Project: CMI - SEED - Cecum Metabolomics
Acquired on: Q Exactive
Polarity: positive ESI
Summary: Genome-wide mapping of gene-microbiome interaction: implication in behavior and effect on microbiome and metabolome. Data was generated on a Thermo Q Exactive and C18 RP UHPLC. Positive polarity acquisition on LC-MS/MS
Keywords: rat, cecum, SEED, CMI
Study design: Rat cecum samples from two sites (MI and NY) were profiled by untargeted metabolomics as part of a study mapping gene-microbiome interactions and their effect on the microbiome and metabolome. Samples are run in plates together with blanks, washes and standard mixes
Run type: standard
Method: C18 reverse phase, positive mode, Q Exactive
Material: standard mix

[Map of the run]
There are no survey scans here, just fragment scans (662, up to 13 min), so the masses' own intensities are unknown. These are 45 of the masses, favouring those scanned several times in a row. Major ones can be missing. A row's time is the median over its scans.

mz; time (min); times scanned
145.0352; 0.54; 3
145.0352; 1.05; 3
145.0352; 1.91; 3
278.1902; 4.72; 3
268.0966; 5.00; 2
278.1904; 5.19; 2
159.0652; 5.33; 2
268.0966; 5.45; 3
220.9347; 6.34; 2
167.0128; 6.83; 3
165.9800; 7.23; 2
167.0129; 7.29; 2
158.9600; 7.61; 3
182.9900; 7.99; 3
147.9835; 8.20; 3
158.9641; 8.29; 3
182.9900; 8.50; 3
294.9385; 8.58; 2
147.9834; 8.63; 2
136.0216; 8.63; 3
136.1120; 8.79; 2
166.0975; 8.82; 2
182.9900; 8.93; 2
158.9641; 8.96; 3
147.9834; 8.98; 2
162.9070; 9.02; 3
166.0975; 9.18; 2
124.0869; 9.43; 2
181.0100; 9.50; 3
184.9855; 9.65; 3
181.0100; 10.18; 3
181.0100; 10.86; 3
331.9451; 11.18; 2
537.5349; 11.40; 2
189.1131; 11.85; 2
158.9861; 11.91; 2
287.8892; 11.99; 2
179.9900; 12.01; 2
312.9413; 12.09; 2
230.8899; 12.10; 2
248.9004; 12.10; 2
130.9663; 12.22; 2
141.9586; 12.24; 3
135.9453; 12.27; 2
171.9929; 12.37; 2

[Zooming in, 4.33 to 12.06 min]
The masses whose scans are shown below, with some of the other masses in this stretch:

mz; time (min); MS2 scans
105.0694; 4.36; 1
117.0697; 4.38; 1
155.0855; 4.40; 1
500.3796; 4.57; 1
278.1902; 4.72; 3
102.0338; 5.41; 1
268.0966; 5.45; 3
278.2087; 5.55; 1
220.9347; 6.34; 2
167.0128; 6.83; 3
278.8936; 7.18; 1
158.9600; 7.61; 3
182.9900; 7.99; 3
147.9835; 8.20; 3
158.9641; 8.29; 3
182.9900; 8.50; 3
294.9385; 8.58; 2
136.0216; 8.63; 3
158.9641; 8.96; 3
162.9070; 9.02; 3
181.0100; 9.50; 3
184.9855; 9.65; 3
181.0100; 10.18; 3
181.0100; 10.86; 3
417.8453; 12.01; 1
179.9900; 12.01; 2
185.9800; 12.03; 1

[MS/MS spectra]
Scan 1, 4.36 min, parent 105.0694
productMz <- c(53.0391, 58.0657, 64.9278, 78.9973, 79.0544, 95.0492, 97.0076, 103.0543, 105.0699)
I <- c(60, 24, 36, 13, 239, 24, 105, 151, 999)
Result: The ion is C8H9+.

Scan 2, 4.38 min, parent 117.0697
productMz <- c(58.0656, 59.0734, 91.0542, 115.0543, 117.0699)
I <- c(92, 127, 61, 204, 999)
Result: The ion is C9H9+.

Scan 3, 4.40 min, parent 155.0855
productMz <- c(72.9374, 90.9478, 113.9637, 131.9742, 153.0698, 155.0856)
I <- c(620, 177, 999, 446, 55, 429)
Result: Ion formula probably C12H11+. May be an in-source fragment. Some main peaks are unassigned, so the spectrum may be mixed.

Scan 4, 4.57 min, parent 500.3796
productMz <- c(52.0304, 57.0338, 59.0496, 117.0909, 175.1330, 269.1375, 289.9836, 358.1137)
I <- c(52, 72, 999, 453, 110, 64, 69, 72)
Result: Likely PPG (8), CC(O)COC(C)COC(C)COC(C)COC(C)COC(C)COC(C)COC(C)CO (C24H50O9, [M+NH4]+). Estimated probability 0.71. Likely class: Organooxygen compounds.
Peak assignments: 57.0338 = C3H5O+ | 59.0496 = C3H7O+ | 117.0909 = C6H13O2+ | 175.1330 = C9H19O3+ | 269.1375 = C14H21O5+
Structure candidates for C24H50O9 [M+NH4]+, most likely first: PPG (8), CC(O)COC(C)COC(C)COC(C)COC(C)COC(C)COC(C)COC(C)CO: 0.71 | CC(O)COC(C)COC(C)COC(C)COCC(C)OCC(C)OCC(C)OCC(C)O: 0.06 | other: 0.23

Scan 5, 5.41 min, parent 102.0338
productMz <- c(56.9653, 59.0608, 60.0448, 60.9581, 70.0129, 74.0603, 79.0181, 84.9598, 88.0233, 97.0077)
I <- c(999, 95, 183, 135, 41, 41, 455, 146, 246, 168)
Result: Not annotated.

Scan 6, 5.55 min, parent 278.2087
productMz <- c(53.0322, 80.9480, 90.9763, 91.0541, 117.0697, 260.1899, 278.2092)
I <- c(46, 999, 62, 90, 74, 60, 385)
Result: Unknown.

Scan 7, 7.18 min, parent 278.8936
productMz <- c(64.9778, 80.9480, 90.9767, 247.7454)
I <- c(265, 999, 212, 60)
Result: Reads as inorganic or metal-containing ion. This scan alone may not settle the call. Estimated probability 0.78.

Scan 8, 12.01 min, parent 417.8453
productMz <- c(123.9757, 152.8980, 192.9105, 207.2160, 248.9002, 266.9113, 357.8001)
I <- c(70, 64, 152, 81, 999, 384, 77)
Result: Reads as inorganic or metal-containing ion. Estimated probability 0.80.

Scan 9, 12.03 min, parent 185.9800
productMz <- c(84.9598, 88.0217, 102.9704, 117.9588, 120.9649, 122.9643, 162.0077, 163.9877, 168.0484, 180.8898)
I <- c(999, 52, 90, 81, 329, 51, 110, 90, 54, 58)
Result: Reads as inorganic or metal-containing ion. Estimated probability 0.80.

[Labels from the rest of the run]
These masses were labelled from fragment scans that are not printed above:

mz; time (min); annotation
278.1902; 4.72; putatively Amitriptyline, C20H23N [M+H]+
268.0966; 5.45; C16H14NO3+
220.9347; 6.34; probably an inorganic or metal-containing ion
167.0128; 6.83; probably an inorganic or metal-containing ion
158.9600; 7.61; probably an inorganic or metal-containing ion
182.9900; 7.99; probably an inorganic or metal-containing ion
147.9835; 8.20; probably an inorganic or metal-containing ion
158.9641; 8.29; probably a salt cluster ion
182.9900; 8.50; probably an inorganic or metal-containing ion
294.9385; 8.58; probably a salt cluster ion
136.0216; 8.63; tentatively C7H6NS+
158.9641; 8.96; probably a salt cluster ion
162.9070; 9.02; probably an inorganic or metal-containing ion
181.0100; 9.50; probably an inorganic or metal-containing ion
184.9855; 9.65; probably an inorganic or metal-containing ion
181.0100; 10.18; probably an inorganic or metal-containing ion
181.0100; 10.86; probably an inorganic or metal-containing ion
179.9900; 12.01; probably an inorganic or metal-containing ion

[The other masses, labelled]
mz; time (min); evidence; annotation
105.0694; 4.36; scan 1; probably C8H9+
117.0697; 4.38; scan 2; probably C9H9+
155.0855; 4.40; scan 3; tentatively C12H11+ (the spectrum may be mixed)
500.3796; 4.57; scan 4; likely PPG (8), C24H50O9 [M+NH4]+, usually a lab contaminant
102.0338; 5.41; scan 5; unknown
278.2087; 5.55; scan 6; unknown
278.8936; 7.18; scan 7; probably an inorganic or metal-containing ion
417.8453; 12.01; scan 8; probably an inorganic or metal-containing ion
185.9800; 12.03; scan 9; probably an inorganic or metal-containing ion